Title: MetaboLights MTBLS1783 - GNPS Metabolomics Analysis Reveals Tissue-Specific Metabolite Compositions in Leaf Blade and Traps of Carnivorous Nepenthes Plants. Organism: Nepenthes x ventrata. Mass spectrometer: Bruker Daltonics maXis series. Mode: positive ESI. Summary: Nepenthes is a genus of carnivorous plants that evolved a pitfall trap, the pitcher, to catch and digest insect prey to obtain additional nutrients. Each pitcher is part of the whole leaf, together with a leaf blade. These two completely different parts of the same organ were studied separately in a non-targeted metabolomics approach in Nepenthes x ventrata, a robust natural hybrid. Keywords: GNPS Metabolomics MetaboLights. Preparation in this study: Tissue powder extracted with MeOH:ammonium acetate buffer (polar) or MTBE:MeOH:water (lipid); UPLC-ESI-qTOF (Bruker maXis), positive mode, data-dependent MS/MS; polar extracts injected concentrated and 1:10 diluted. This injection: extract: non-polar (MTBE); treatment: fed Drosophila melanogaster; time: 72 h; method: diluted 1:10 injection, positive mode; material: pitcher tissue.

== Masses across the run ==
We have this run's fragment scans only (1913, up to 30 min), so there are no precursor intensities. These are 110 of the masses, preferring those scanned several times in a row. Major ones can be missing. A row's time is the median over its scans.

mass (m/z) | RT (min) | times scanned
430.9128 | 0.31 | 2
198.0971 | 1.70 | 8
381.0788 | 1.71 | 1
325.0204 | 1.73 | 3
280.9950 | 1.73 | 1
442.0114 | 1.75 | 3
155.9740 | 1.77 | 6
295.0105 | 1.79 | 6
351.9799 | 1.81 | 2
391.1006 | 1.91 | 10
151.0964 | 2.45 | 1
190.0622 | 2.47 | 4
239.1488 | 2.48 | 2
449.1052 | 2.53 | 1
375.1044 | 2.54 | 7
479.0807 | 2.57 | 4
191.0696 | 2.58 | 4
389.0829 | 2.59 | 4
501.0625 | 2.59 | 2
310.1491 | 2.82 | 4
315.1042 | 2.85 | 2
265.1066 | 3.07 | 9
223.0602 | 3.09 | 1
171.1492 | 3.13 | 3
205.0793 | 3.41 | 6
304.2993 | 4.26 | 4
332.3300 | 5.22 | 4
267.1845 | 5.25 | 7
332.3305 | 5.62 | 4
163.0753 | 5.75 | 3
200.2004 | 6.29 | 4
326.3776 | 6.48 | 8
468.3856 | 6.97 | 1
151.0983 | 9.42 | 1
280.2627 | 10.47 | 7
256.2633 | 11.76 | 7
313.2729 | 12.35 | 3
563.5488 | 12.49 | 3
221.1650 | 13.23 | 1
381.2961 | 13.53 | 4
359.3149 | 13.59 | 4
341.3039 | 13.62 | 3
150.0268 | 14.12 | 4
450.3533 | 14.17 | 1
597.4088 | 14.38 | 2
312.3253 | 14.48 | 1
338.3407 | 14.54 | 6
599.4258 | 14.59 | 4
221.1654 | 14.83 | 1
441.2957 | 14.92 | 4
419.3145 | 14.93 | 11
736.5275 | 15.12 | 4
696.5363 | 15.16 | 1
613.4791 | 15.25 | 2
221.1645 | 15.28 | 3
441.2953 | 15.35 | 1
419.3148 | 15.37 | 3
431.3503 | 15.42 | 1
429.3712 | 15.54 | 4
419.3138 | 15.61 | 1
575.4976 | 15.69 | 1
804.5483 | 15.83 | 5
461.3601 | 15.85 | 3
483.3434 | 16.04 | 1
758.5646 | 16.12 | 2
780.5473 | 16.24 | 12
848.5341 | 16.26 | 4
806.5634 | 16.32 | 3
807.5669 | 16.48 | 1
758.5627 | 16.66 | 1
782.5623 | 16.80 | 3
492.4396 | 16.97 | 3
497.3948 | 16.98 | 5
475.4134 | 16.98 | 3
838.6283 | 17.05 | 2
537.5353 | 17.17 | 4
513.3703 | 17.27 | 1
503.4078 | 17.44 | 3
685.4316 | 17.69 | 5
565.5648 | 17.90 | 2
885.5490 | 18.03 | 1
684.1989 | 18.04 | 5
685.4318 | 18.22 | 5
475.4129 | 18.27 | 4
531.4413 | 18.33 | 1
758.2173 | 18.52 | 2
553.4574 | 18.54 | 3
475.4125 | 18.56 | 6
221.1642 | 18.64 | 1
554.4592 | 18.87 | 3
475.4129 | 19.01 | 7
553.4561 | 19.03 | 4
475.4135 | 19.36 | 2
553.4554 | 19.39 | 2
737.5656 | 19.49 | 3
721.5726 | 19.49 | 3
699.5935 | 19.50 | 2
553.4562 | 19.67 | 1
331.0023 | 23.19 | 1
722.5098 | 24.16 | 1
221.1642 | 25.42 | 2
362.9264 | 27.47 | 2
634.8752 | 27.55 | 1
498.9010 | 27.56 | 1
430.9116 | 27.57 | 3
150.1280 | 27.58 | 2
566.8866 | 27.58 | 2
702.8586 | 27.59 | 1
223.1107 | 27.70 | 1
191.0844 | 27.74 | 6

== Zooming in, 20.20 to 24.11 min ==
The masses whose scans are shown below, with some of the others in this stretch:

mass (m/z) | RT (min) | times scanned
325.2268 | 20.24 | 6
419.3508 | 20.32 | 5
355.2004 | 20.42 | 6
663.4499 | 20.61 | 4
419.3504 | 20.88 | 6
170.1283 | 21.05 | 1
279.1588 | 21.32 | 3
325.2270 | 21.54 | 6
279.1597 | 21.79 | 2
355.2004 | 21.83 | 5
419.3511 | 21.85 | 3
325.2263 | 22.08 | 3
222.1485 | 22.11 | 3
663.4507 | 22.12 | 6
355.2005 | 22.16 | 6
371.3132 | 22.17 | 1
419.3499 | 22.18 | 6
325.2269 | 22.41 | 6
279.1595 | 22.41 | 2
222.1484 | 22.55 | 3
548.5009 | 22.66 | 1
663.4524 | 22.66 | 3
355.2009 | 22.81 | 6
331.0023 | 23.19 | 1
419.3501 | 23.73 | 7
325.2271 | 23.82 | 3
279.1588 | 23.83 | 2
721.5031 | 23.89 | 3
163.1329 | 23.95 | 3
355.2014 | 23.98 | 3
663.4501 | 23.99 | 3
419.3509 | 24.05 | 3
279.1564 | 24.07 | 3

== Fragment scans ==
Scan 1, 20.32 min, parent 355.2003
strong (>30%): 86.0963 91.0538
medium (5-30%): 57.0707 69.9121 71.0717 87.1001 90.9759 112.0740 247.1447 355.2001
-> By mass alone: 91.0538 C7H7+, 86.0963 C5H12N+. Possible markers: 91.0538 (benzyl or tropylium), 86.0963 (leucine or isoleucine immonium). Formula candidates: C21H27N2O3+, score 0.47.

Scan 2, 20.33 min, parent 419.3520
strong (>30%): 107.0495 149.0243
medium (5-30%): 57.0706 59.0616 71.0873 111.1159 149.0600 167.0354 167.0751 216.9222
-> Likely formula C27H46O3 ([M+H]+, ion C27H47O3+). A better scan would help confirm this. Estimated probability 0.92.
Candidates for C27H46O3 [M+H]+, with the chance of each:
  octadecyl 3-(4-hydroxyphenyl)propanoate, CCCCCCCCCCCCCCCCCCOC(=O)CCc1ccc(O)cc1: 30%
  3-(4-octadecoxyphenyl)propanoic acid, CCCCCCCCCCCCCCCCCCOc1ccc(CCC(=O)O)cc1: 3%
  other: 67%
Peaks:
  57.0706: C4H9+
  107.0495: C7H7O+
  111.1159: C8H15+
  149.0600: C9H9O2+

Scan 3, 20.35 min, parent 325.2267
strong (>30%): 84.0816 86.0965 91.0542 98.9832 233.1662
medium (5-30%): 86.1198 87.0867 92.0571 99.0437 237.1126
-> Ion formula C21H29N2O+; adduct and structure open. A better scan would help confirm this. Estimated probability 0.98.
Peaks:
  84.0816: C5H10N+
  86.0965: C5H12N+
  91.0542: C7H7+

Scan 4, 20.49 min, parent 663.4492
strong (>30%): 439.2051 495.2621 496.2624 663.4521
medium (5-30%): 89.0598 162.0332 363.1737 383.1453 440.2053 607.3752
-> Ion formula C42H64O4P+; adduct and structure open. A better scan would help confirm this.

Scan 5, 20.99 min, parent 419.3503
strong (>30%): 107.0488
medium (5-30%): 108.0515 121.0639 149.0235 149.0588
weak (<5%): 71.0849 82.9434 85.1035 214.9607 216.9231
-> Likely formula C27H46O3 ([M+H]+, ion C27H47O3+). A better scan would help confirm this. Estimated probability 0.92.
Candidates for C27H46O3 [M+H]+, with the chance of each:
  octadecyl 3-(4-hydroxyphenyl)propanoate, CCCCCCCCCCCCCCCCCCOC(=O)CCc1ccc(O)cc1: 30%
  3-(4-octadecoxyphenyl)propanoic acid, CCCCCCCCCCCCCCCCCCOc1ccc(CCC(=O)O)cc1: 3%
  other: 67%
Peaks:
  107.0488: C7H7O+
  121.0639: C8H9O+
  149.0588: C9H9O2+

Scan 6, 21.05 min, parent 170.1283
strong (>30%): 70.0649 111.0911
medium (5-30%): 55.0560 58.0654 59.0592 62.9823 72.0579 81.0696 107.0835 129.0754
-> Likely formula C8H15N3O ([M+H]+, ion C8H16N3O+). Estimated probability 0.73.
Peaks:
  58.0654: C3H8N+ (loss of C5H8N2O)
  70.0649: C4H8N+ (loss of C4H8N2O)
  81.0696: C6H9+ (loss of C2H7N3O)
  111.0911: C6H11N2+ (loss of C2H5NO)

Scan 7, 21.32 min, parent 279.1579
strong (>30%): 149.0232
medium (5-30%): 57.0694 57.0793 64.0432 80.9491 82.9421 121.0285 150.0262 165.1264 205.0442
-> Likely formula C16H22O4 ([M+H]+, ion C16H23O4+).

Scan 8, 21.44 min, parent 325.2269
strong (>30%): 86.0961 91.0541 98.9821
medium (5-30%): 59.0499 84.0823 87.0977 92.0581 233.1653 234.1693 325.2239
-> [M]+ of C21H29N2O, probably Denatonium, CC[N+](CC)(CC(=O)Nc1c(C)cccc1C)Cc1ccccc1. Estimated probability 0.81. Likely class: Carboxylic acids and derivatives. A better scan would help confirm this.
Candidates for C21H29N2O [M]+, with the chance of each:
  Denatonium, CC[N+](CC)(CC(=O)Nc1c(C)cccc1C)Cc1ccccc1: 81%
  other: 19%
Peaks:
  59.0499: C3H7O+
  86.0961: C5H12N+
  91.0541: C7H7+ benzyl/tropylium
  233.1653: C14H21N2O+ (loss of C7H8)
  325.2239: precursor

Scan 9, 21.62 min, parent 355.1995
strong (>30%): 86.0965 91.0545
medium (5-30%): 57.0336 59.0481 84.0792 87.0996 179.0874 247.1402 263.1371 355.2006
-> Tentative composition C21H27N2O3+. A better scan would help confirm this. Estimated probability 0.79.
Peaks:
  57.0336: C3H5O+
  59.0481: C3H7O+
  86.0965: C5H12N+
  91.0545: C7H7+
  355.2006: precursor

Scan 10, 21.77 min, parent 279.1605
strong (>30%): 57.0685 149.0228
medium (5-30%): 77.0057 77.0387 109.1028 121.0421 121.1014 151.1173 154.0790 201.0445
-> By mass alone: 121.1014 C9H13+, 77.0387 C6H5+.

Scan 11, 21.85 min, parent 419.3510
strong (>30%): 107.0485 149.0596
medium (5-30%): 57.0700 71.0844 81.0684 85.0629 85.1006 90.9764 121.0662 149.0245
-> Likely formula C27H46O3 ([M+H]+, ion C27H47O3+). Estimated probability 0.94. Likely class: Fatty Acyls.
Candidates for C27H46O3 [M+H]+, with the chance of each:
  octadecyl 3-(4-hydroxyphenyl)propanoate, CCCCCCCCCCCCCCCCCCOC(=O)CCc1ccc(O)cc1: 29%
  other: 71%
Peaks:
  57.0700: C4H9+
  85.1006: C6H13+
  107.0485: C7H7O+
  149.0596: C9H9O2+

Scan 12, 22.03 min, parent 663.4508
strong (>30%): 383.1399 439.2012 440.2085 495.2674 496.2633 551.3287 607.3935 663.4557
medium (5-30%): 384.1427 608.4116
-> [M+H]+ of C42H63O4P; a weak lead is Tris(2,4-di-tert-butylphenyl)phosphate, CC(C)(C)c1ccc(OP(=O)(Oc2ccc(C(C)(C)C)cc2C(C)(C)C)Oc2ccc(C(C)(C)C)cc2C(C)(C)C)c(C(C)(C)C)c1 or something close to it.

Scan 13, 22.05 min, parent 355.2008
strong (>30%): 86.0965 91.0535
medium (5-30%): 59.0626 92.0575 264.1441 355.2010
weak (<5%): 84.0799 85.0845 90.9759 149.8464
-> Formula candidates: C21H27N2O3+, score 0.72. Top candidate: [M+H]+ of C21H26N2O3. Under C21H27N2O3+: fragments: 91.0535 C7H7+, 86.0965 C5H12N+, 84.0799 C5H10N+.

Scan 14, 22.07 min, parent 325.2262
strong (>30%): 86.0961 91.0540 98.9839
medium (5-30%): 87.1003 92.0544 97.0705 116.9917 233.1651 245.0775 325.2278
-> [M]+ of C21H29N2O, probably Denatonium, CC[N+](CC)(CC(=O)Nc1c(C)cccc1C)Cc1ccccc1. Estimated probability 0.86. Likely class: Carboxylic acids and derivatives.
Candidates for C21H29N2O [M]+, with the chance of each:
  Denatonium, CC[N+](CC)(CC(=O)Nc1c(C)cccc1C)Cc1ccccc1: 86%
  other: 14%
Peaks:
  86.0961: C5H12N+
  91.0540: C7H7+ benzyl/tropylium
  233.1651: C14H21N2O+ (loss of C7H8)
  325.2278: precursor

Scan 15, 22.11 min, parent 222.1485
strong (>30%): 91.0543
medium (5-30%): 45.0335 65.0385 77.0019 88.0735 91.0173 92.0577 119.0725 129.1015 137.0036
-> Tentative composition C13H20NO2+. Estimated probability 0.80.
Peaks:
  45.0335: C2H5O+ (loss of C11H15NO)
  65.0385: C5H5+ (loss of C8H15NO2)
  91.0543: C7H7+ (loss of C6H13NO2)

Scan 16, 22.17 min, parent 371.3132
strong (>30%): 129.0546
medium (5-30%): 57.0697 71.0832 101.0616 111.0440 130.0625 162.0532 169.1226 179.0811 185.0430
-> Tentative composition C22H43O4+. Estimated probability 0.54.
Peaks:
  57.0697: C4H9+
  111.0440: C6H7O2+
  129.0546: C6H9O3+
  169.1226: C10H17O2+

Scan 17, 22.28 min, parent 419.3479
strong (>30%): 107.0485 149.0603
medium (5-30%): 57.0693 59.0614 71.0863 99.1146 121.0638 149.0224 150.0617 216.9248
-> By mass alone: 57.0693 C4H9+.

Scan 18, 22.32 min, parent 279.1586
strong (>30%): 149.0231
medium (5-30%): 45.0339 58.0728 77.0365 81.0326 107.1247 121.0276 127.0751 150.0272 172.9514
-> Likely formula C16H22O4 ([M+H]+, ion C16H23O4+). Estimated probability 0.73. Likely class: Benzene and substituted derivatives.
Peaks:
  45.0339: C2H5O+
  81.0326: C5H5O+ (loss of C11H18O3)
  121.0276: C7H5O2+ (loss of C9H18O2)
  127.0751: C7H11O2+ (loss of C9H12O2)
  149.0231: C8H5O3+ (loss of C8H18O)

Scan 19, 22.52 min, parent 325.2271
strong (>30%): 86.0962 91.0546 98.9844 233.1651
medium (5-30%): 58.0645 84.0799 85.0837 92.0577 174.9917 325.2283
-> [M]+ of C21H29N2O, probably Denatonium, CC[N+](CC)(CC(=O)Nc1c(C)cccc1C)Cc1ccccc1. Estimated probability 0.86. Likely class: Carboxylic acids and derivatives.
Candidates for C21H29N2O [M]+, with the chance of each:
  Denatonium, CC[N+](CC)(CC(=O)Nc1c(C)cccc1C)Cc1ccccc1: 86%
  other: 14%
Peaks:
  58.0645: C3H8N+
  84.0799: C5H10N+
  86.0962: C5H12N+
  91.0546: C7H7+ benzyl/tropylium
  233.1651: C14H21N2O+ (loss of C7H8)
  325.2283: precursor

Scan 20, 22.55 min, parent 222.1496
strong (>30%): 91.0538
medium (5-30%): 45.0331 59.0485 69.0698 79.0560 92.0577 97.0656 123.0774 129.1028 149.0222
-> By mass alone: 91.0538 C7H7+, 69.0698 C5H9+, 59.0485 C3H7O+, 45.0331 C2H5O+. Possible markers: 91.0538 (benzyl or tropylium).

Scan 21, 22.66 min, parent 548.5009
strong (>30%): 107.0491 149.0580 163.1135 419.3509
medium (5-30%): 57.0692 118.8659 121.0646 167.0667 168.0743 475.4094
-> By mass alone: 121.0646 C8H9O+, 107.0491 C7H7O+, 57.0692 C4H9+.

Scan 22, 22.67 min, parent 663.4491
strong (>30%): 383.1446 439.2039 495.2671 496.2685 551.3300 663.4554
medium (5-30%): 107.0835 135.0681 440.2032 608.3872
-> Ion formula C42H64O4P+; adduct and structure open. A better scan would help confirm this.

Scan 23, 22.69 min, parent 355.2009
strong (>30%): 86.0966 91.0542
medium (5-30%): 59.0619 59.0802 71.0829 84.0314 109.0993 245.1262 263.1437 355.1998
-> Tentative composition C21H27N2O3+. Estimated probability 0.80.
Peaks:
  86.0966: C5H12N+
  91.0542: C7H7+
  263.1437: C19H19O+ (loss of C2H8N2O2)
  355.1998: precursor

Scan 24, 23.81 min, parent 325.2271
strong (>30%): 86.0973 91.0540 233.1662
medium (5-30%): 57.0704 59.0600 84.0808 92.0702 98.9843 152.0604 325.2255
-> [M]+ of C21H29N2O, probably Denatonium, CC[N+](CC)(CC(=O)Nc1c(C)cccc1C)Cc1ccccc1. Estimated probability 0.87. Likely class: Carboxylic acids and derivatives.
Candidates for C21H29N2O [M]+, with the chance of each:
  Denatonium, CC[N+](CC)(CC(=O)Nc1c(C)cccc1C)Cc1ccccc1: 87%
  other: 13%
Peaks:
  57.0704: C4H9+
  59.0600: C2H7N2+
  84.0808: C5H10N+
  91.0540: C7H7+ benzyl/tropylium
  325.2255: precursor

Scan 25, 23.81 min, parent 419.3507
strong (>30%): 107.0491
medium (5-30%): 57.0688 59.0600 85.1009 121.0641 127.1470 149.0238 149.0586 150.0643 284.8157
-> Likely formula C27H46O3 ([M+H]+, ion C27H47O3+). A better scan would help confirm this. Estimated probability 0.91.
Candidates for C27H46O3 [M+H]+, with the chance of each:
  octadecyl 3-(4-hydroxyphenyl)propanoate, CCCCCCCCCCCCCCCCCCOC(=O)CCc1ccc(O)cc1: 18%
  octadecyl 3-(2-hydroxyphenyl)propanoate, CCCCCCCCCCCCCCCCCCOC(=O)CCc1ccccc1O: 10%
  decyl 3-(3,5-ditert-butyl-4-hydroxyphenyl)propanoate, CCCCCCCCCCOC(=O)CCc1cc(C(C)(C)C)c(O)c(C(C)(C)C)c1: 3%
  3-(4-octadecoxyphenyl)propanoic acid, CCCCCCCCCCCCCCCCCCOc1ccc(CCC(=O)O)cc1: 3%
  other: 66%
Peaks:
  57.0688: C4H9+
  85.1009: C6H13+
  107.0491: C7H7O+
  121.0641: C8H9O+
  127.1470: C9H19+
  149.0586: C9H9O2+

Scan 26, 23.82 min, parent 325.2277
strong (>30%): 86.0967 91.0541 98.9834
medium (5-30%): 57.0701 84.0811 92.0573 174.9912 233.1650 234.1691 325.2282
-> [M]+ of C21H29N2O, probably Denatonium, CC[N+](CC)(CC(=O)Nc1c(C)cccc1C)Cc1ccccc1. Estimated probability 0.86. Likely class: Carboxylic acids and derivatives.
Candidates for C21H29N2O [M]+, with the chance of each:
  Denatonium, CC[N+](CC)(CC(=O)Nc1c(C)cccc1C)Cc1ccccc1: 86%
  other: 14%
Peaks:
  57.0701: C4H9+
  84.0811: C5H10N+
  86.0967: C5H12N+
  91.0541: C7H7+ benzyl/tropylium
  233.1650: C14H21N2O+ (loss of C7H8)
  325.2282: precursor

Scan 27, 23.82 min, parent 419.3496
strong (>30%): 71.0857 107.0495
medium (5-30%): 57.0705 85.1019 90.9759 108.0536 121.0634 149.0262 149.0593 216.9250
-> Likely formula C27H46O3 ([M+H]+, ion C27H47O3+). A better scan would help confirm this. Estimated probability 0.91.
Candidates for C27H46O3 [M+H]+, with the chance of each:
  octadecyl 3-(4-hydroxyphenyl)propanoate, CCCCCCCCCCCCCCCCCCOC(=O)CCc1ccc(O)cc1: 18%
  octadecyl 3-(2-hydroxyphenyl)propanoate, CCCCCCCCCCCCCCCCCCOC(=O)CCc1ccccc1O: 10%
  decyl 3-(3,5-ditert-butyl-4-hydroxyphenyl)propanoate, CCCCCCCCCCOC(=O)CCc1cc(C(C)(C)C)c(O)c(C(C)(C)C)c1: 3%
  3-(4-octadecoxyphenyl)propanoic acid, CCCCCCCCCCCCCCCCCCOc1ccc(CCC(=O)O)cc1: 3%
  other: 66%
Peaks:
  57.0705: C4H9+
  71.0857: C5H11+
  85.1019: C6H13+
  107.0495: C7H7O+
  149.0593: C9H9O2+

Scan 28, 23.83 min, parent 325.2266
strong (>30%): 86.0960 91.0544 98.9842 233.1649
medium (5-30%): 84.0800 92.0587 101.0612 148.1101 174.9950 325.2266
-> [M]+ of C21H29N2O, probably Denatonium, CC[N+](CC)(CC(=O)Nc1c(C)cccc1C)Cc1ccccc1. Estimated probability 0.87. Likely class: Carboxylic acids and derivatives.
Candidates for C21H29N2O [M]+, with the chance of each:
  Denatonium, CC[N+](CC)(CC(=O)Nc1c(C)cccc1C)Cc1ccccc1: 87%
  other: 13%
Peaks:
  84.0800: C5H10N+
  86.0960: C5H12N+
  91.0544: C7H7+ benzyl/tropylium
  233.1649: C14H21N2O+ (loss of C7H8)
  325.2266: precursor

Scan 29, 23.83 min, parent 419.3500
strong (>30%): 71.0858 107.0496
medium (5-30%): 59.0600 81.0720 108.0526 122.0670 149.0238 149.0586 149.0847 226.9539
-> Likely formula C27H46O3 ([M+H]+, ion C27H47O3+). A better scan would help confirm this. Estimated probability 0.91.
Candidates for C27H46O3 [M+H]+, with the chance of each:
  octadecyl 3-(4-hydroxyphenyl)propanoate, CCCCCCCCCCCCCCCCCCOC(=O)CCc1ccc(O)cc1: 18%
  octadecyl 3-(2-hydroxyphenyl)propanoate, CCCCCCCCCCCCCCCCCCOC(=O)CCc1ccccc1O: 10%
  decyl 3-(3,5-ditert-butyl-4-hydroxyphenyl)propanoate, CCCCCCCCCCOC(=O)CCc1cc(C(C)(C)C)c(O)c(C(C)(C)C)c1: 3%
  3-(4-octadecoxyphenyl)propanoic acid, CCCCCCCCCCCCCCCCCCOc1ccc(CCC(=O)O)cc1: 3%
  other: 66%
Peaks:
  71.0858: C5H11+
  107.0496: C7H7O+
  149.0586: C9H9O2+

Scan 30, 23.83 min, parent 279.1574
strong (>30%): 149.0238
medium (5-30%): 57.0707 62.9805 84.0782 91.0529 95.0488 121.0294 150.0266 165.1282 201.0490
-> Likely formula C16H22O4 ([M+H]+, ion C16H23O4+). Estimated probability 0.84. Likely class: Benzene and substituted derivatives.
Candidates for C16H22O4 [M+H]+, with the chance of each:
  Octyl hydrogen phthalate, CCCCCCCCOC(=O)c1ccccc1C(=O)O: 25%
  Diisobutyl phthalate, CC(C)COC(=O)c1ccccc1C(=O)OCC(C)C: 10%
  Dibutyl phthalate, CCCCOC(=O)c1ccccc1C(=O)OCCCC: 6%
  other: 59%
Peaks:
  57.0707: C4H9+
  95.0488: C6H7O+ (loss of C10H16O3)
  149.0238: C8H5O3+ (loss of C8H18O)

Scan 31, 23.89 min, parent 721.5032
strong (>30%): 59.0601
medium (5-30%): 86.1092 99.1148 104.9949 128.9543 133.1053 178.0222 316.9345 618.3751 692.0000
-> By mass alone: 59.0601 C2H7N2+.

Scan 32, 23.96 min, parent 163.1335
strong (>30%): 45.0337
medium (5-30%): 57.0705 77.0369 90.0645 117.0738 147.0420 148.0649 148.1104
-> By mass alone: 57.0705 C4H9+, 45.0337 C2H5O+.

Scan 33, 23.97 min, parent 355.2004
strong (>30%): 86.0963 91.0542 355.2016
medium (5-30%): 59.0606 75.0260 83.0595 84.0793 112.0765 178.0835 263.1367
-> By mass alone: 91.0542 C7H7+, 86.0963 C5H12N+, 59.0606 C2H7N2+. Possible markers: 91.0542 (benzyl or tropylium), 86.0963 (leucine or isoleucine immonium). Formula candidates: C21H27N2O3+, score 0.49.

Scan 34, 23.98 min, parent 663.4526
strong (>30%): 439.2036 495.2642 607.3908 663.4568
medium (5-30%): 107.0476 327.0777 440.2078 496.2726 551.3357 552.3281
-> Neutral losses: C4H8 to 607.3908. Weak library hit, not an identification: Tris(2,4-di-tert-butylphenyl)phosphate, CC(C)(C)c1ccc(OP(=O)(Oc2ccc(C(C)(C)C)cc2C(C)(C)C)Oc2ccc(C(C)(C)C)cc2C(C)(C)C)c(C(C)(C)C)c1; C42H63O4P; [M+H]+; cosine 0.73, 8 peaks.

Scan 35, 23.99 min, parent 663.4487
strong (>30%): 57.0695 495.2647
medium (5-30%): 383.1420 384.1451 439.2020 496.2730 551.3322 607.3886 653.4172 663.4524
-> By mass alone: 57.0695 C4H9+.

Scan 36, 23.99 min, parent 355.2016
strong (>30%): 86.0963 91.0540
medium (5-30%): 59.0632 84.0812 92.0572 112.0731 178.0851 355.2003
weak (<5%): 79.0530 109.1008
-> By mass alone: 91.0540 C7H7+, 86.0963 C5H12N+, 84.0812 C5H10N+. Possible markers: 91.0540 (benzyl or tropylium), 86.0963 (leucine or isoleucine immonium), 84.0812 (lysine or pipecolate immonium). Formula candidates: C21H27N2O3+, score 0.15.

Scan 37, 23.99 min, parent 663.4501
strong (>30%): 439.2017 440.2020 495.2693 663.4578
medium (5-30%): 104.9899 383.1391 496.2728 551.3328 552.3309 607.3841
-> Unassigned.

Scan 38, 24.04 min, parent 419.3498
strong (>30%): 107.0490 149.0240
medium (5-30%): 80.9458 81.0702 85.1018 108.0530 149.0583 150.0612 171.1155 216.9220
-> Likely formula C27H46O3 ([M+H]+, ion C27H47O3+). A better scan would help confirm this. Estimated probability 0.92.
Candidates for C27H46O3 [M+H]+, with the chance of each:
  octadecyl 3-(4-hydroxyphenyl)propanoate, CCCCCCCCCCCCCCCCCCOC(=O)CCc1ccc(O)cc1: 30%
  3-(4-octadecoxyphenyl)propanoic acid, CCCCCCCCCCCCCCCCCCOc1ccc(CCC(=O)O)cc1: 3%
  other: 67%
Peaks:
  81.0702: C6H9+
  85.1018: C6H13+
  107.0490: C7H7O+
  171.1155: C13H15+

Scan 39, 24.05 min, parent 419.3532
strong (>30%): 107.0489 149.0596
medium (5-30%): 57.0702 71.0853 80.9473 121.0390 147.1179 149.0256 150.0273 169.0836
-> By mass alone: 107.0489 C7H7O+, 71.0853 C5H11+, 57.0702 C4H9+.

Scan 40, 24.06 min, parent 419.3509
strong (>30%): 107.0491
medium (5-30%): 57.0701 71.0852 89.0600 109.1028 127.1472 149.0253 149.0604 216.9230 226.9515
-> Likely formula C27H46O3 ([M+H]+, ion C27H47O3+). Estimated probability 0.92. Likely class: Fatty Acyls. A better scan would help confirm this.
Candidates for C27H46O3 [M+H]+, with the chance of each:
  octadecyl 3-(4-hydroxyphenyl)propanoate, CCCCCCCCCCCCCCCCCCOC(=O)CCc1ccc(O)cc1: 26%
  other: 74%
Peaks:
  57.0701: C4H9+
  71.0852: C5H11+
  107.0491: C7H7O+
  127.1472: C9H19+

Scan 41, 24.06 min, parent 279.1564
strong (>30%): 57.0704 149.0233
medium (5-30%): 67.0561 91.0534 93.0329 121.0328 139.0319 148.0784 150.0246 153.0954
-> By mass alone: 91.0534 C7H7+, 57.0704 C4H9+. Possible markers: 91.0534 (benzyl or tropylium).

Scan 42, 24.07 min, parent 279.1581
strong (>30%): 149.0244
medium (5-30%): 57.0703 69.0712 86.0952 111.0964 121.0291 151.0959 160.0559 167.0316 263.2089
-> By mass alone: 57.0703 C4H9+.

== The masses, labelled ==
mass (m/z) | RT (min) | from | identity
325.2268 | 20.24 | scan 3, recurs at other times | probably C21H29N2O+ (perhaps background, or a peak's tail)
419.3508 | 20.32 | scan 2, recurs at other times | probably C27H46O3 [M+H]+ (perhaps background, or a peak's tail)
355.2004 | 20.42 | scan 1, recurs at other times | unknown (perhaps background, or a peak's tail)
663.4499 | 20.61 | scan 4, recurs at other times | probably C42H64O4P+ (perhaps background, or a peak's tail)
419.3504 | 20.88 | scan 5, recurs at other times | probably C27H46O3 [M+H]+ (perhaps background, or a peak's tail)
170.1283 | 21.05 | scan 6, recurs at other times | probably C8H15N3O [M+H]+ (perhaps background, or a peak's tail)
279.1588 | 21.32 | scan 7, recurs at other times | probably C16H22O4 [M+H]+ (perhaps background, or a peak's tail)
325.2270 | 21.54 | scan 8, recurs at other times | likely Denatonium, C21H29N2O [M]+, usually a lab contaminant (perhaps background, or a peak's tail)
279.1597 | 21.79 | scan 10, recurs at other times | unknown (perhaps background, or a peak's tail)
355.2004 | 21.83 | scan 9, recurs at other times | tentatively C21H27N2O3+ (perhaps background, or a peak's tail)
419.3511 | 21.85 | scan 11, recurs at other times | probably C27H46O3 [M+H]+ (perhaps background, or a peak's tail)
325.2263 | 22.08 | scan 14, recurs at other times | likely Denatonium, C21H29N2O [M]+, usually a lab contaminant (perhaps background, or a peak's tail)
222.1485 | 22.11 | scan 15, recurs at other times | tentatively C13H20NO2+ (perhaps background, or a peak's tail)
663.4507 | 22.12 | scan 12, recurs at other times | tentatively Tris(2,4-di-tert-butylphenyl)phosphate or an isomer, C42H63O4P [M+H]+, usually a lab contaminant (perhaps background, or a peak's tail)
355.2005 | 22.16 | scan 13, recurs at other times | unknown (perhaps background, or a peak's tail)
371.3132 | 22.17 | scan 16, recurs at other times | tentatively C22H43O4+ (perhaps background, or a peak's tail)
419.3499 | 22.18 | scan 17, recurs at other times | unknown (perhaps background, or a peak's tail)
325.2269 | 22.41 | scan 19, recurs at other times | likely Denatonium, C21H29N2O [M]+, usually a lab contaminant (perhaps background, or a peak's tail)
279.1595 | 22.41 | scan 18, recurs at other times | probably C16H22O4 [M+H]+ (perhaps background, or a peak's tail)
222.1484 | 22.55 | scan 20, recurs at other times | unknown (perhaps background, or a peak's tail)
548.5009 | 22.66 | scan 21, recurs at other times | unknown (perhaps background, or a peak's tail)
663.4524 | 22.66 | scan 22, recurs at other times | probably C42H64O4P+ (perhaps background, or a peak's tail)
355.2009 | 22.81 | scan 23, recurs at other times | tentatively C21H27N2O3+ (perhaps background, or a peak's tail)
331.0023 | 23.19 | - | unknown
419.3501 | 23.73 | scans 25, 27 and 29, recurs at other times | probably C27H46O3 [M+H]+ (perhaps background, or a peak's tail)
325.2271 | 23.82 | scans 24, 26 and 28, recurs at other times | likely Denatonium, C21H29N2O [M]+, usually a lab contaminant (perhaps background, or a peak's tail)
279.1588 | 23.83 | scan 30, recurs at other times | probably C16H22O4 [M+H]+ (perhaps background, or a peak's tail)
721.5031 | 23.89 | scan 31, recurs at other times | unknown (perhaps background, or a peak's tail)
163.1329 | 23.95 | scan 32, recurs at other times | unknown (perhaps background, or a peak's tail)
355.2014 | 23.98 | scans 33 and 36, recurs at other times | unknown (perhaps background, or a peak's tail)
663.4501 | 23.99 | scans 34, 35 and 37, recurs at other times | unknown (perhaps background, or a peak's tail)
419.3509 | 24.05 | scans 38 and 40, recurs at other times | probably C27H46O3 [M+H]+ (perhaps background, or a peak's tail)
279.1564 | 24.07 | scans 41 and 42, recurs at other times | unknown (perhaps background, or a peak's tail)